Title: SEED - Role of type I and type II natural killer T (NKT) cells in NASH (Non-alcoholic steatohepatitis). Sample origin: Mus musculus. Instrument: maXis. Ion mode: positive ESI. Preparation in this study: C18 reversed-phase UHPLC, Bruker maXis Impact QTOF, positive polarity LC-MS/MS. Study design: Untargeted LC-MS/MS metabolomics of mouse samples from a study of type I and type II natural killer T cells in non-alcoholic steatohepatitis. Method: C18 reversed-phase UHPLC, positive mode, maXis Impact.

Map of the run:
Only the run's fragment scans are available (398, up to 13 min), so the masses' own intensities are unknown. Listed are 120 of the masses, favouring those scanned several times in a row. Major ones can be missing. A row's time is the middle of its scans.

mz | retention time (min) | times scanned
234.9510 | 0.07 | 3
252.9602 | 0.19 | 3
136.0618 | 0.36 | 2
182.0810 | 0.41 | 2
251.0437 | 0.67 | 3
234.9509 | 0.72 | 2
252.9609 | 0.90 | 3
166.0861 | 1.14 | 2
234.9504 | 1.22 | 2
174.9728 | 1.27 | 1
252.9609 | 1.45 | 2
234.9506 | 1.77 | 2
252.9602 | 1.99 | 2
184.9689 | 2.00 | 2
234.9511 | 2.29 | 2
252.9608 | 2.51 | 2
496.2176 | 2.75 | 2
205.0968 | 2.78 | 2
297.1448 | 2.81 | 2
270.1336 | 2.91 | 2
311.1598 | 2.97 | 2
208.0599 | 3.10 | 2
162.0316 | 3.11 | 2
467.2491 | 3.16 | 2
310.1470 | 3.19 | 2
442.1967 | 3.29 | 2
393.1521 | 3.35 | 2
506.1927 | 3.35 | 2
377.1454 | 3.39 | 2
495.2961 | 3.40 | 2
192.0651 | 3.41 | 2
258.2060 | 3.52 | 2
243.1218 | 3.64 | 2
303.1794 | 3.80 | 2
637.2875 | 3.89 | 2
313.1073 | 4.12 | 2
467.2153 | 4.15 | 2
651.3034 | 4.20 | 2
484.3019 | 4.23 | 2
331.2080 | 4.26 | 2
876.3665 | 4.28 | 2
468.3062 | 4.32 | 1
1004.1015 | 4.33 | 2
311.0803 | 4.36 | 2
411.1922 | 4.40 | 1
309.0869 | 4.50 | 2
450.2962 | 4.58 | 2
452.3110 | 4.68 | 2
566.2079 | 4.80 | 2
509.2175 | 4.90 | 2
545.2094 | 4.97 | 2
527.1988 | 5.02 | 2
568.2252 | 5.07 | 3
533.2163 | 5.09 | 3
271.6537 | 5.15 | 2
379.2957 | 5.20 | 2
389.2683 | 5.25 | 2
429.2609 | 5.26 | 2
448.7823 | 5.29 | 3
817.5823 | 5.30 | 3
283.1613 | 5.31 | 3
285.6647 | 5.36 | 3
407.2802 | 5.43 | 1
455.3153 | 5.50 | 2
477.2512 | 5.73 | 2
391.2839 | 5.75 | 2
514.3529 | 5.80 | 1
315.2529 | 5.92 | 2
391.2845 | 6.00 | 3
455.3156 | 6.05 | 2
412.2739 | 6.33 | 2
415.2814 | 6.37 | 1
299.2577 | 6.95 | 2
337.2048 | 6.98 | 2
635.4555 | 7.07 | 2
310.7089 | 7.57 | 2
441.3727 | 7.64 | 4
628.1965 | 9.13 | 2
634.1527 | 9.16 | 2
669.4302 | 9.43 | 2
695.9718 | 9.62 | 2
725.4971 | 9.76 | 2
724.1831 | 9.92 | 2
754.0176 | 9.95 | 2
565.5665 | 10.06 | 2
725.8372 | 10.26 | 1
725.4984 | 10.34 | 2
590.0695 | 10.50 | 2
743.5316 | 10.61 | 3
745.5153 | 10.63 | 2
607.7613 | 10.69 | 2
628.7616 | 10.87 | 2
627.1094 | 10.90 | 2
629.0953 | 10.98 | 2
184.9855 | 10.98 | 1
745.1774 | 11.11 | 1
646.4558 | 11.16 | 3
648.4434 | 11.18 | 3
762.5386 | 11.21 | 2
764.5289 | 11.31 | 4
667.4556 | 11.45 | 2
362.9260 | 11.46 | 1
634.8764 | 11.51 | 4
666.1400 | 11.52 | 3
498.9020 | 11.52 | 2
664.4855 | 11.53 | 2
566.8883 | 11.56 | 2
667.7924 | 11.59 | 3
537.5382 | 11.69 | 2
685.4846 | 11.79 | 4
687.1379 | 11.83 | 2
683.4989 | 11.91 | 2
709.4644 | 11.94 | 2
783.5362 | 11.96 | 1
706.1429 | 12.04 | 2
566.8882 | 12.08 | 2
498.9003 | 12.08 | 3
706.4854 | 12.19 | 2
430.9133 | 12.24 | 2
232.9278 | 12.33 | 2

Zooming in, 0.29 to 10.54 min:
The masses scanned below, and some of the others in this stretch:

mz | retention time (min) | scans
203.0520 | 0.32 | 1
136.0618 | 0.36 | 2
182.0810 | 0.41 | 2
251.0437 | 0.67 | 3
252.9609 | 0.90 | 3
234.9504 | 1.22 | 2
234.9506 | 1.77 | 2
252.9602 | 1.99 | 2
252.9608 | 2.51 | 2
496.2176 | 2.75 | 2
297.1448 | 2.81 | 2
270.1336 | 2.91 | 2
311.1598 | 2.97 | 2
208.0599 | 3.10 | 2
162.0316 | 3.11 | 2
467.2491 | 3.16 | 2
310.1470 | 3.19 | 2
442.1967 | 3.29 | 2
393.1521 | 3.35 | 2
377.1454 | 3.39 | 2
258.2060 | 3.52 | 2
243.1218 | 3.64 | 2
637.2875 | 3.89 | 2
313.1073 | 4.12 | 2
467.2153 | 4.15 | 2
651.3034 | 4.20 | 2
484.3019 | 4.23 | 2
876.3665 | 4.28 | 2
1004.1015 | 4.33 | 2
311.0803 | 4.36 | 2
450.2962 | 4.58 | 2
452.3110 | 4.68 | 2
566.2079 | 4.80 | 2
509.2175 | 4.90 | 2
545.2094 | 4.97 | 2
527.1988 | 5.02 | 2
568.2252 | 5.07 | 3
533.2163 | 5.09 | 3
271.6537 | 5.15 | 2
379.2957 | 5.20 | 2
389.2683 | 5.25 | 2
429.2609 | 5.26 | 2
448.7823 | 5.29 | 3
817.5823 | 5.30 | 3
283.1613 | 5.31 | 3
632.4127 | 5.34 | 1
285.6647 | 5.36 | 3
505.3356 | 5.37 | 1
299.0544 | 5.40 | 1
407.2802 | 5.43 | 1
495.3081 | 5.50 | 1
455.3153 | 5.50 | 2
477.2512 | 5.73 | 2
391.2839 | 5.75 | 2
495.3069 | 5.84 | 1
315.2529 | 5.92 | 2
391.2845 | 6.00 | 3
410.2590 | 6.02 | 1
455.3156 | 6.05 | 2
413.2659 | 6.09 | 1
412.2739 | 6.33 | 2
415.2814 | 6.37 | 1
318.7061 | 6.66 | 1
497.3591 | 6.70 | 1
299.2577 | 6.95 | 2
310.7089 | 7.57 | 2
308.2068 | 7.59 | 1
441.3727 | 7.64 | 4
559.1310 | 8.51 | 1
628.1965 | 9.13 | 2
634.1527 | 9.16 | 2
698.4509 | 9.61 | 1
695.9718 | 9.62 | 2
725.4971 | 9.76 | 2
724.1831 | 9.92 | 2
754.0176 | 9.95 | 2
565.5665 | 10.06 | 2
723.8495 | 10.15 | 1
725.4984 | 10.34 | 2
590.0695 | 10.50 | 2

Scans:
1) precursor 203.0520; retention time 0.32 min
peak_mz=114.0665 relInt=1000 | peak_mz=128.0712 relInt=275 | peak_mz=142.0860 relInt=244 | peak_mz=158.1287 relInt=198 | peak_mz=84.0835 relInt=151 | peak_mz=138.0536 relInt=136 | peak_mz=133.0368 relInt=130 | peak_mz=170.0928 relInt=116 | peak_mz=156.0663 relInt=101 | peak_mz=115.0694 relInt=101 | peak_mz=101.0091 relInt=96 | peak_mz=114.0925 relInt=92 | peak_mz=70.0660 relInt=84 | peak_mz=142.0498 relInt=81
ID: Ion formula probably C6H12NaO6+. The call may need more than this one scan. Some main peaks are unassigned, so the spectrum may be mixed.

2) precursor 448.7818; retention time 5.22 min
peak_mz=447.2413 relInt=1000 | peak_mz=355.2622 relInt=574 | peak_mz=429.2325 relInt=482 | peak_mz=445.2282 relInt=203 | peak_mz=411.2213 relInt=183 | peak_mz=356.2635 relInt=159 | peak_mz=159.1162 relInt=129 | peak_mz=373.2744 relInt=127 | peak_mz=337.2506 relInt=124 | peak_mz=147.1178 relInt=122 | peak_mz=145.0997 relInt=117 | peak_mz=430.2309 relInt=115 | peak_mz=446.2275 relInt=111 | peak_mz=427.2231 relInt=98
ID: Small ions: 159.1162 C12H15+. Formula: undetermined. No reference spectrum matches.

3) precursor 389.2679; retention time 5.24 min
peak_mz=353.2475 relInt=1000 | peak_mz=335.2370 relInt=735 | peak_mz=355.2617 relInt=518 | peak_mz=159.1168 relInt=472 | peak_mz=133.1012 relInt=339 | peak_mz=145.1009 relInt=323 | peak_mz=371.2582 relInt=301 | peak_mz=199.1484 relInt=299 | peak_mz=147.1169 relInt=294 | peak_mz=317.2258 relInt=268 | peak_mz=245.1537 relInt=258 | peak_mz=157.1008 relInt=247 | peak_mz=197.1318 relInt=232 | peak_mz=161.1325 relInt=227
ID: Losses from the precursor: H2O to 371.2582, 2 H2O to 353.2475, 3 H2O to 335.2370. Assigned ions: 353.2475 C24H33O2+, 335.2370 C24H31O+, 159.1168 C12H15+. Ion formula C24H37O4+; adduct and structure open. Class: Steroids and steroid derivatives.
Ranked candidates:
3,12-Diketocholanic acid, CC(CCC(=O)O)C1CCC2C3CCC4CC(=O)CCC4(C)C3CC(=O)C12C as [M+H]+ (0.27)
CC(CCC(=O)O)C1CCC2C3C(=O)C(O)C4CC(O)CCC4(C)C3CCC12C as [M+H-H2O]+ (0.06)
7-Ketodeoxycholic acid, CC(CCC(=O)O)C1CCC2C3C(=O)CC4CC(O)CCC4(C)C3CC(O)C12C as [M+H-H2O]+ (0.04)
3,7-Diketocholanic acid, CC(CCC(=O)O)C1CCC2C3C(=O)CC4CC(=O)CCC4(C)C3CCC12C as [M+H]+ (0.03)
CC(CCC(=O)O)C1CCC2C3C(=O)CC4CC(O)CCC4(C)C3C(O)CC12C as [M+H-H2O]+ (0.03)
something else (0.57)

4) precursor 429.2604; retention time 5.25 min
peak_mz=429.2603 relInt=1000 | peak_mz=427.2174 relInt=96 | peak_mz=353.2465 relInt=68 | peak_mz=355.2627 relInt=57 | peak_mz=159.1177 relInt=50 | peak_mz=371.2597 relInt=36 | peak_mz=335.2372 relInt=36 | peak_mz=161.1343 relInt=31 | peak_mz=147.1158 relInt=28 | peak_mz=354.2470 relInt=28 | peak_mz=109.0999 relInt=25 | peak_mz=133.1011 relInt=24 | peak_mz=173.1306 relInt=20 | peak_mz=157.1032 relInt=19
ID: Peaks explained: 371.2597 C24H35O3+, 355.2627 C24H35O2+, 335.2372 C24H31O+, 159.1177 C12H15+, 133.1011 C10H13+. Likely formula C24H38O5 ([M+Na]+, ion C24H38NaO5+).
Ranked candidates for C24H38O5 [M+Na]+:
CC(CCC(=O)O)C1CCC2C3C(=O)C(O)C4CC(O)CCC4(C)C3CCC12C (0.06)
CC(CCC(=O)O)C1CCC2C3C(=CC(O)C12C)C1(C)CCC(O)CC1CC3O (0.05)
something else (0.89)

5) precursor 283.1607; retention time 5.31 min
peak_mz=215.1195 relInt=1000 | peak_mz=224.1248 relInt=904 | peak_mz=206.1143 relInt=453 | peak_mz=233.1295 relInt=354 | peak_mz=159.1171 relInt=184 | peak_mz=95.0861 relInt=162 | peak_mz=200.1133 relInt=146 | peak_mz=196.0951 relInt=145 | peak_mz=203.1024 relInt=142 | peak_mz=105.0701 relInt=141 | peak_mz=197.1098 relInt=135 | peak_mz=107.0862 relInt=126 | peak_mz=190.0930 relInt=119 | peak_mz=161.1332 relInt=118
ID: Formula: undetermined. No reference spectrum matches.

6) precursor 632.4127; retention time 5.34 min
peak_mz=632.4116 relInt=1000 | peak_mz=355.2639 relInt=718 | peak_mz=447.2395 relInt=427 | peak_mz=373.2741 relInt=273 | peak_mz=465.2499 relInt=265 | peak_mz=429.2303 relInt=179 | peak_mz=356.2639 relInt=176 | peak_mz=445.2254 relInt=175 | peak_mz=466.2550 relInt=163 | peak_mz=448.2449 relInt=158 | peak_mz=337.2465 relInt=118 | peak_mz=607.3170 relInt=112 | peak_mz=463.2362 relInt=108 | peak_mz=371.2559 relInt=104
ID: Formula: undetermined. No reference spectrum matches.

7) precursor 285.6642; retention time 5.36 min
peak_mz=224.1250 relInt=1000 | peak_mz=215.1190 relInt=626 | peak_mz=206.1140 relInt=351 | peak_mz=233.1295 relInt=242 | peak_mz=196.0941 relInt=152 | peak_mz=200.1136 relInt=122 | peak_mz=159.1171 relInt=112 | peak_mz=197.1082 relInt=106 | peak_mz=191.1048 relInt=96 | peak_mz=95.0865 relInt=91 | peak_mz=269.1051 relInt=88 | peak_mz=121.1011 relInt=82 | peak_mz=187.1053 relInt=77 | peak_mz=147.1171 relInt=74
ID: Formula: undetermined. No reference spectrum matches.

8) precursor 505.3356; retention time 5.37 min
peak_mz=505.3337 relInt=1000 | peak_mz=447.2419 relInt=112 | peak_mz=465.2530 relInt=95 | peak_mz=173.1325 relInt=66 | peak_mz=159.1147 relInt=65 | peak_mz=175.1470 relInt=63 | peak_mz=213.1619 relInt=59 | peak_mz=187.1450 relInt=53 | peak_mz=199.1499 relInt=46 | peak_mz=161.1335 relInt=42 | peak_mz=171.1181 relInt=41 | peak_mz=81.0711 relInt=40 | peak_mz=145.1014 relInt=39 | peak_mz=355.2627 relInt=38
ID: Small ions: 173.1325 C13H17+, 145.1014 C11H13+. Formula: undetermined. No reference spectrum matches.

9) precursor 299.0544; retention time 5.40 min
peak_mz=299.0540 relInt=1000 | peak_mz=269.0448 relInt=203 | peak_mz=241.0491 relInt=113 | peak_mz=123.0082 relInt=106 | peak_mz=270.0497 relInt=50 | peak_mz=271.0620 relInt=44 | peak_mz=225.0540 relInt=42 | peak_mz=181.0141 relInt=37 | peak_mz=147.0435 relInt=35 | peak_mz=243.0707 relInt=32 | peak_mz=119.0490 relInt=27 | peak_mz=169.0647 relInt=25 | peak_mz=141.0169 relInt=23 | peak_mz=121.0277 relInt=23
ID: Losses from the precursor: CH2O to 269.0448, C2H2O3 to 225.0540. Peaks explained: 269.0448 C15H9O5+, 241.0491 C14H9O4+, 225.0540 C14H9O3+, 181.0141 C8H5O5+. Tentatively Irilone, O=c1c(-c2ccc(O)cc2)coc2cc3c(c(O)c12)OCO3 (C16H10O6, [M+H]+). Class: Isoflavonoids.
Ranked candidates for C16H10O6 [M+H]+:
Irilone, O=c1c(-c2ccc(O)cc2)coc2cc3c(c(O)c12)OCO3 (0.63)
8,9-dihydroxy-7-phenyl-[1,3]dioxolo[4,5-g]chromen-6-one, O=c1oc2cc3c(c(O)c2c(O)c1-c1ccccc1)OCO3 (0.03)
something else (0.34)

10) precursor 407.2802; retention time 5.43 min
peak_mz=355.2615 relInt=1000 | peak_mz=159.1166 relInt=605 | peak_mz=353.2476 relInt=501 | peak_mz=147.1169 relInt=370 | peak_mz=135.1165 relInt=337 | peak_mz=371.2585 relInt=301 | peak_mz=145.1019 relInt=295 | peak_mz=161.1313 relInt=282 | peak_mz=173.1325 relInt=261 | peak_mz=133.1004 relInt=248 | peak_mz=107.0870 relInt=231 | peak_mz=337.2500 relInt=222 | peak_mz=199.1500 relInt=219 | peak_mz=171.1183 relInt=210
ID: Losses from the precursor: 2 H2O to 371.2585. Peaks explained: 371.2585 C24H35O3+, 353.2476 C24H33O2+, 159.1166 C12H15+, 147.1169 C11H15+, 145.1019 C11H13+, 135.1165 C10H15+. Ion formula C24H39O5+; adduct and structure open. Class: Steroids and steroid derivatives.

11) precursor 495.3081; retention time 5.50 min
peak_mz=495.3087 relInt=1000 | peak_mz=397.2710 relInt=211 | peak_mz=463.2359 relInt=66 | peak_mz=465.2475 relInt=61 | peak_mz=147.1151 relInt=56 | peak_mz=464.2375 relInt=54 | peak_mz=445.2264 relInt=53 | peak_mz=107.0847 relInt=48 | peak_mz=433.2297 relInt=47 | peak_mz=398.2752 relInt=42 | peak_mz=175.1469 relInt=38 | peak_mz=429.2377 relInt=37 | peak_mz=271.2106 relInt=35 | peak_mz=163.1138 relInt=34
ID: Ion formula probably C29H44NaO5+. This ion alone may not settle the call.

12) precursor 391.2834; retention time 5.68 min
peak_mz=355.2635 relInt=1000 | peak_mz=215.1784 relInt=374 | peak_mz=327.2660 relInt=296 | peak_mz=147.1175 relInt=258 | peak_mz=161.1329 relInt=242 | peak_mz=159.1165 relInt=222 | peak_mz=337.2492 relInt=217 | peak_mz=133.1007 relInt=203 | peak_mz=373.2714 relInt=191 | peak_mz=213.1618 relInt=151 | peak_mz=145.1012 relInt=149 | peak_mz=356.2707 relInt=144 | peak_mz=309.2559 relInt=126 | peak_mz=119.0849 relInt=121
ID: Losses from the precursor: 2 H2O to 355.2635. Likely formula C24H38O4 ([M+H]+, ion C24H39O4+).

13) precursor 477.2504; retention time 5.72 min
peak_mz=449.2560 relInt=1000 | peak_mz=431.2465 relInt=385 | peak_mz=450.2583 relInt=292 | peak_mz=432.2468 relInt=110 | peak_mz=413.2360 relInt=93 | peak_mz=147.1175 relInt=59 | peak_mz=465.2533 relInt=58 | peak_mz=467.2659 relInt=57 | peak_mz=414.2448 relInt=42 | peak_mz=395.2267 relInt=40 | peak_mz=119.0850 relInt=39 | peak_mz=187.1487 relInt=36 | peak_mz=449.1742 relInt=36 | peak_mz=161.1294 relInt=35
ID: Losses from the precursor: CO to 449.2560, CH2O2 to 431.2465. Small ions: 147.1175 C11H15+. Formula: undetermined. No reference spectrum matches.

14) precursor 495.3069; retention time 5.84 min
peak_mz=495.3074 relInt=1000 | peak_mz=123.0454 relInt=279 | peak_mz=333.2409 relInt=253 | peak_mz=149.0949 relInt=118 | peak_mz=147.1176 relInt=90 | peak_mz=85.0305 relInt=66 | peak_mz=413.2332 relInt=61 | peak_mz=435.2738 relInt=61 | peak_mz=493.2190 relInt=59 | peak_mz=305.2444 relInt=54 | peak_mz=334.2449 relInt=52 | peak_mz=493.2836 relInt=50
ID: Ion formula probably C29H44NaO5+. This ion alone may not settle the call.

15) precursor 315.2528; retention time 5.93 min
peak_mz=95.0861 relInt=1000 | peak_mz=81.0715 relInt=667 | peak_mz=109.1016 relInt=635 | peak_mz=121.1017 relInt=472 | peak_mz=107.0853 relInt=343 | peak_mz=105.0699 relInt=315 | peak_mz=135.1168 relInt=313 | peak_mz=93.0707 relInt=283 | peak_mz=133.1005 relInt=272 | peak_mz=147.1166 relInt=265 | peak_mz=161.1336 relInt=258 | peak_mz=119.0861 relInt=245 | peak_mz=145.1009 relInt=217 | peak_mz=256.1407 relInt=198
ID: Fragments: 121.1017 C9H13+, 109.1016 C8H13+, 95.0861 C7H11+. Likely formula C18H34O4 ([M+H]+, ion C18H35O4+).
Ranked candidates for C18H34O4 [M+H]+:
18-hydroxy-(9,10)-epoxy-octadecanoate, O=C(O)CCCCCCCC1OC1CCCCCCCCO (0.11)
something else (0.89)

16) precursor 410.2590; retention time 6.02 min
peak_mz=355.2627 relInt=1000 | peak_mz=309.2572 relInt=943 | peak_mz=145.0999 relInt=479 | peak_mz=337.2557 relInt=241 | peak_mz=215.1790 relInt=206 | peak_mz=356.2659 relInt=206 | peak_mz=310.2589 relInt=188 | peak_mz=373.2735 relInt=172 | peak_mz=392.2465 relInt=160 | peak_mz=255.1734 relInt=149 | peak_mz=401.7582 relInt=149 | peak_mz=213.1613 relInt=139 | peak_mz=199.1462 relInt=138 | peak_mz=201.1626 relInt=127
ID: Formula: undetermined. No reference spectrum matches.

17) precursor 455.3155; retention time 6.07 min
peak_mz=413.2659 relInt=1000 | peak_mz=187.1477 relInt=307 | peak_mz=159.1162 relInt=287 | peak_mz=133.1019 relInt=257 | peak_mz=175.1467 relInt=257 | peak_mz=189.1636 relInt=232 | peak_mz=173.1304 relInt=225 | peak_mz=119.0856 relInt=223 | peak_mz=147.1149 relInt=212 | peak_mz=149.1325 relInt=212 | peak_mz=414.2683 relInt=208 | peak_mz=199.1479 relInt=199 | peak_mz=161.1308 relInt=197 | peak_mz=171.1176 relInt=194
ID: Fragments: 189.1636 C14H21+, 187.1477 C14H19+, 159.1162 C12H15+, 133.1019 C10H13+. Ion formula probably C29H43O4+.

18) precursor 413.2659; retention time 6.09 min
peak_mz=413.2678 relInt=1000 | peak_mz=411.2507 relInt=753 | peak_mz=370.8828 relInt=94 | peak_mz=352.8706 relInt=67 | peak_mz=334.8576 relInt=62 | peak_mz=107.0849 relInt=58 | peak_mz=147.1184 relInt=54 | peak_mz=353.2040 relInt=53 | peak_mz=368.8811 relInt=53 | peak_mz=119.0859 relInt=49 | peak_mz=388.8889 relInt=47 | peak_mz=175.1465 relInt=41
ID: Ion formula C24H38NaO4+; adduct and structure open. A better scan would help confirm this.

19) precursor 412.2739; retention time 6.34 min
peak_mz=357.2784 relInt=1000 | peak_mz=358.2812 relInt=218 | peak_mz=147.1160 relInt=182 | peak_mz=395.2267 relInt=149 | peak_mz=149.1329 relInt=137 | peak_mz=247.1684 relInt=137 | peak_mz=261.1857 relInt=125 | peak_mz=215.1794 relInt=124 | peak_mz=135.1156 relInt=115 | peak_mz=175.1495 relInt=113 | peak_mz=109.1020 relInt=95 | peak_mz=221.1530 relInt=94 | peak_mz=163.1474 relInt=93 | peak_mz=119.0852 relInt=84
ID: Small ions: 163.1474 C12H19+, 149.1329 C11H17+, 119.0852 C9H11+. Formula: undetermined. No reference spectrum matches.

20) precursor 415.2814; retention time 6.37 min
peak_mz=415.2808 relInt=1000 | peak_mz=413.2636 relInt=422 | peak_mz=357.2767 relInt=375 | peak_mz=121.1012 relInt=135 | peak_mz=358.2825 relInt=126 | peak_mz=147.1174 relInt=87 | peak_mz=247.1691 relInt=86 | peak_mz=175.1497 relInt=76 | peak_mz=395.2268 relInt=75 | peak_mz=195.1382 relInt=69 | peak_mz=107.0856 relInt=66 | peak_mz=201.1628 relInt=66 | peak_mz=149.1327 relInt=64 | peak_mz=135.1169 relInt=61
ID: Fragments: 357.2767 C22H38NaO2+, 247.1691 C16H23O2+, 195.1382 C12H19O2+, 147.1174 C11H15+, 121.1012 C9H13+, 107.0856 C8H11+. Ion formula C24H40NaO4+; adduct and structure open.

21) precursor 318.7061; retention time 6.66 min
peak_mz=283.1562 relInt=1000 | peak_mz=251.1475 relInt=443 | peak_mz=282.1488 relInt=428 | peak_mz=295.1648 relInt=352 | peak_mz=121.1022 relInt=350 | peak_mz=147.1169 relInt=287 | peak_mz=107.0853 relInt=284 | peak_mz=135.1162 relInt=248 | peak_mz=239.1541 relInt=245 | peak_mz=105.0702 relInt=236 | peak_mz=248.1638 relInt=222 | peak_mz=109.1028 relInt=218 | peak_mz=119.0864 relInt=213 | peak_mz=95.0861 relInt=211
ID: Small ions: 107.0853 C8H11+, 105.0702 C8H9+, 95.0861 C7H11+. Formula: undetermined. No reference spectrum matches.

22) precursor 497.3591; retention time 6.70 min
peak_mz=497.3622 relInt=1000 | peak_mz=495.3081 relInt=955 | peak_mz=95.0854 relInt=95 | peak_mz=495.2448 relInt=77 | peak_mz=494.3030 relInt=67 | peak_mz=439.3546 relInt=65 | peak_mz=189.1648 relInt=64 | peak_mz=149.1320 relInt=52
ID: Ion formula probably C32H49O4+. A better scan would help confirm this.

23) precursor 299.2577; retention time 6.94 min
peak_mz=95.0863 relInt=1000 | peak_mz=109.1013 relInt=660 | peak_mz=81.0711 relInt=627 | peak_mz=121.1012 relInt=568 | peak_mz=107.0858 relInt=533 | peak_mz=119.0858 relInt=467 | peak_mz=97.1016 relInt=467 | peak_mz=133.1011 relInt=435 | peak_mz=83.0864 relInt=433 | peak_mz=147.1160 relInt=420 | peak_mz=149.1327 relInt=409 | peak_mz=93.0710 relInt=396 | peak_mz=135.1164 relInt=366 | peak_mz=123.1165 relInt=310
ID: Peaks explained: 121.1012 C9H13+, 109.1013 C8H13+, 95.0863 C7H11+. A weak lead: FA 18:1;O, C18H34O3, [M+H]+.

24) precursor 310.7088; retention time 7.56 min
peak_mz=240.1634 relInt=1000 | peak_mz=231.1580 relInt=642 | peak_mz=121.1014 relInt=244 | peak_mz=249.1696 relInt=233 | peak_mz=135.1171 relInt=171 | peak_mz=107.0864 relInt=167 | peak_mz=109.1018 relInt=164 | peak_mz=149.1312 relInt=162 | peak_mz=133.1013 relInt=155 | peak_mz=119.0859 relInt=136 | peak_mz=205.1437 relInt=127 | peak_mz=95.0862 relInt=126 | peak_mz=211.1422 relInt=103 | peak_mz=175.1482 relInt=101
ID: Small ions: 109.1018 C8H13+, 95.0862 C7H11+. Formula: undetermined. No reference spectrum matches.

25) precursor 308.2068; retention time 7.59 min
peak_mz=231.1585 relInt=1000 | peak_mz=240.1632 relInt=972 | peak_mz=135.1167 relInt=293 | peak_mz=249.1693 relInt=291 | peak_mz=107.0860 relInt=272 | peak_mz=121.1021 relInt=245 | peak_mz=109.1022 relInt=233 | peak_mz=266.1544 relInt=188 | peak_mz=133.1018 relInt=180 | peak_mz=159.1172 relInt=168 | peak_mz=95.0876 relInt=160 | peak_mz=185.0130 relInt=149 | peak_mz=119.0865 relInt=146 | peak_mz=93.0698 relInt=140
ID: Small ions: 133.1018 C10H13+, 107.0860 C8H11+, 93.0698 C7H9+. Formula: undetermined. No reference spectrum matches.

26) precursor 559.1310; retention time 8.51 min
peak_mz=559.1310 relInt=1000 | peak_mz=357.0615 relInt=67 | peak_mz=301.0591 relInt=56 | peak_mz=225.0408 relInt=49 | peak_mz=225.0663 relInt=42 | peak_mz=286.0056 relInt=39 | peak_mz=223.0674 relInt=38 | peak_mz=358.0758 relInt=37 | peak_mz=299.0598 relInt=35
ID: Likely siloxane background ion. A better scan would help confirm this.

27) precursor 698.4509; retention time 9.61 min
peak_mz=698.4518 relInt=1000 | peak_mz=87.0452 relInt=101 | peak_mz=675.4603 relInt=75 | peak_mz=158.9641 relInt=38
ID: Likely siloxane background ion. A better scan would help confirm this.

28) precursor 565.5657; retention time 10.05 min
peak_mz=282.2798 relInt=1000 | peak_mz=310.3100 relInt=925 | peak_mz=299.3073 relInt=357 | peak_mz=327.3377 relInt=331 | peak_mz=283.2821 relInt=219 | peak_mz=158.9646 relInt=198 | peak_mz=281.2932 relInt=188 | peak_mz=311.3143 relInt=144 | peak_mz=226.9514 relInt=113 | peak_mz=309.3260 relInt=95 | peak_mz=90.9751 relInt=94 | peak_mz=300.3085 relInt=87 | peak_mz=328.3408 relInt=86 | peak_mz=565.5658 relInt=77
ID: Ion formula probably C36H73N2O2+. The call may need more than this one scan.
Ranked candidates for C36H72N2O2 [M+H]+:
N-[2-(hexadecanoylamino)ethyl]octadecanamide, CCCCCCCCCCCCCCCCCC(=O)NCCNC(=O)CCCCCCCCCCCCCCC (0.11)
CCCCCCCCCCCCCCCC(=O)NCCN(CC)C(=O)CCCCCCCCCCCCCCC (in silico) (0.05)
something else (0.84)

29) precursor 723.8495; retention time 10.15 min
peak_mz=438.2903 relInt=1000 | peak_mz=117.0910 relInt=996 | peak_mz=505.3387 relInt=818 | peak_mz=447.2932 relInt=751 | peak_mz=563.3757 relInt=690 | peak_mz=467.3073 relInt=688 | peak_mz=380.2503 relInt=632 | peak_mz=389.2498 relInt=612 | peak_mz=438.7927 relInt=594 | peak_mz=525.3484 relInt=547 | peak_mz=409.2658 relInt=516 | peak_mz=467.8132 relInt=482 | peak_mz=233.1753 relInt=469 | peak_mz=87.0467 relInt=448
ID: Small ions: 117.0910 C6H13O2+. Formula: undetermined. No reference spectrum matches.

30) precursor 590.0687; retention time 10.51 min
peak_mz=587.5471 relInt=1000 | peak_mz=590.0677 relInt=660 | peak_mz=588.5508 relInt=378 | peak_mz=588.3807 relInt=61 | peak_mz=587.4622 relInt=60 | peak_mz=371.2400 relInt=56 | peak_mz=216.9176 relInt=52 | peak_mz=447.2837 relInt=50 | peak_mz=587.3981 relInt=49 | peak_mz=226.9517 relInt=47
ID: Likely inorganic or metal-containing ion.

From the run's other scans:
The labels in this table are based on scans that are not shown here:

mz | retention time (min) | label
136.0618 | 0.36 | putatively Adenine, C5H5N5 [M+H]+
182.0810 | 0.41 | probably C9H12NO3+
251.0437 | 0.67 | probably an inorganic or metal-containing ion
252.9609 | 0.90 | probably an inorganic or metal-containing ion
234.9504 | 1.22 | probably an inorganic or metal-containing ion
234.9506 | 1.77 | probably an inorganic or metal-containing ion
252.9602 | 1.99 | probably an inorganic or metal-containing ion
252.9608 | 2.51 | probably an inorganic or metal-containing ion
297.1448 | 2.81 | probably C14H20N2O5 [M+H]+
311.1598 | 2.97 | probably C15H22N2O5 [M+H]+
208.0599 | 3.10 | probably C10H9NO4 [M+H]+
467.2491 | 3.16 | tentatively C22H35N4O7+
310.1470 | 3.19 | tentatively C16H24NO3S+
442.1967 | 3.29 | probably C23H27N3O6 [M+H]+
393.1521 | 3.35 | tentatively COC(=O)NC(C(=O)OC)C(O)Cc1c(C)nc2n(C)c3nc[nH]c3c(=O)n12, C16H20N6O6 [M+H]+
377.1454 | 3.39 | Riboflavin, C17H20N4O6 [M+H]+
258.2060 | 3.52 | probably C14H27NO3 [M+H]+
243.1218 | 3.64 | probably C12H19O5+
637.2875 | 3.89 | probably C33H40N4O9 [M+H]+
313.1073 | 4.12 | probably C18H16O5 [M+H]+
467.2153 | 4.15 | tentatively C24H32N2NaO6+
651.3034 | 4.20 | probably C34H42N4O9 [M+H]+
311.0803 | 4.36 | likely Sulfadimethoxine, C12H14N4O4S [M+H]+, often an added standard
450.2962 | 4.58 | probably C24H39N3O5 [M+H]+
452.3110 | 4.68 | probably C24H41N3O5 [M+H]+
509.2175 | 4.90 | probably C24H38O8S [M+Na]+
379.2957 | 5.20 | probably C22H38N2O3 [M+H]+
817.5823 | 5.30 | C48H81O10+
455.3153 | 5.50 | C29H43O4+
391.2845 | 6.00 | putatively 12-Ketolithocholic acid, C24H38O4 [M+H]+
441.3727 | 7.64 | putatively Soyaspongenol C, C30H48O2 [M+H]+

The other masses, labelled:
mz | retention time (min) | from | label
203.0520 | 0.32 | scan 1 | tentatively C6H12NaO6+ (the spectrum may be mixed)
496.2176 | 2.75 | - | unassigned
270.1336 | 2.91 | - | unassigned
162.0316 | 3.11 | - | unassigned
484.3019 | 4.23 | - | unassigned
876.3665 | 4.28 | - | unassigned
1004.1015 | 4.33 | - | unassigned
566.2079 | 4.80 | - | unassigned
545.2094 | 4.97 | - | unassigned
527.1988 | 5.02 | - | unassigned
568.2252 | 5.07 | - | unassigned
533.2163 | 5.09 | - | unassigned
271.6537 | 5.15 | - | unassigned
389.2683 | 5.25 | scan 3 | C24H37O4+
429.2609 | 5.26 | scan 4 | probably C24H38O5 [M+Na]+
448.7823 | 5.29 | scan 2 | unassigned
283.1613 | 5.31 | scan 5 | unassigned
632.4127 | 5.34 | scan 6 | unassigned
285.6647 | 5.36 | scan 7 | unassigned
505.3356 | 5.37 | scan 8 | unassigned
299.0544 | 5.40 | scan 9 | tentatively Irilone, C16H10O6 [M+H]+
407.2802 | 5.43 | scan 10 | C24H39O5+
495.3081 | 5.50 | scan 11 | tentatively C29H44NaO5+
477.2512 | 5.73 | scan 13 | unassigned
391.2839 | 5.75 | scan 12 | probably C24H38O4 [M+H]+
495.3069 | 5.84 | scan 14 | tentatively C29H44NaO5+
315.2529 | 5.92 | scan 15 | probably C18H34O4 [M+H]+
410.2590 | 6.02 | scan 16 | unassigned
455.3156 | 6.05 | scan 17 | tentatively C29H43O4+
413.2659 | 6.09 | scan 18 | probably C24H38NaO4+
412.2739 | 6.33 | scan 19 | unassigned
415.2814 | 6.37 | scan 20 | C24H40NaO4+
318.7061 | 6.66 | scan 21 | unassigned
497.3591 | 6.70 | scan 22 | tentatively C32H49O4+
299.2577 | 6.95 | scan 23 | tentatively FA 18:1;O, C18H34O3 [M+H]+
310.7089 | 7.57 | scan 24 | unassigned
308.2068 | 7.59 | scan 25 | unassigned
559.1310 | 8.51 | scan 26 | probably a siloxane background ion
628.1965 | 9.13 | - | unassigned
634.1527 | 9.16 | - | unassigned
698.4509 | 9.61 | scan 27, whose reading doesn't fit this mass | unassigned
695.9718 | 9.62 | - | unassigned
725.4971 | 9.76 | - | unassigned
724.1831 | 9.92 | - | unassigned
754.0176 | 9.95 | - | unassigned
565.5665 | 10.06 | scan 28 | tentatively C36H73N2O2+
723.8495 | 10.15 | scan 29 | unassigned
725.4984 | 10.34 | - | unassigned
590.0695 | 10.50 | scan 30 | probably an inorganic or metal-containing ion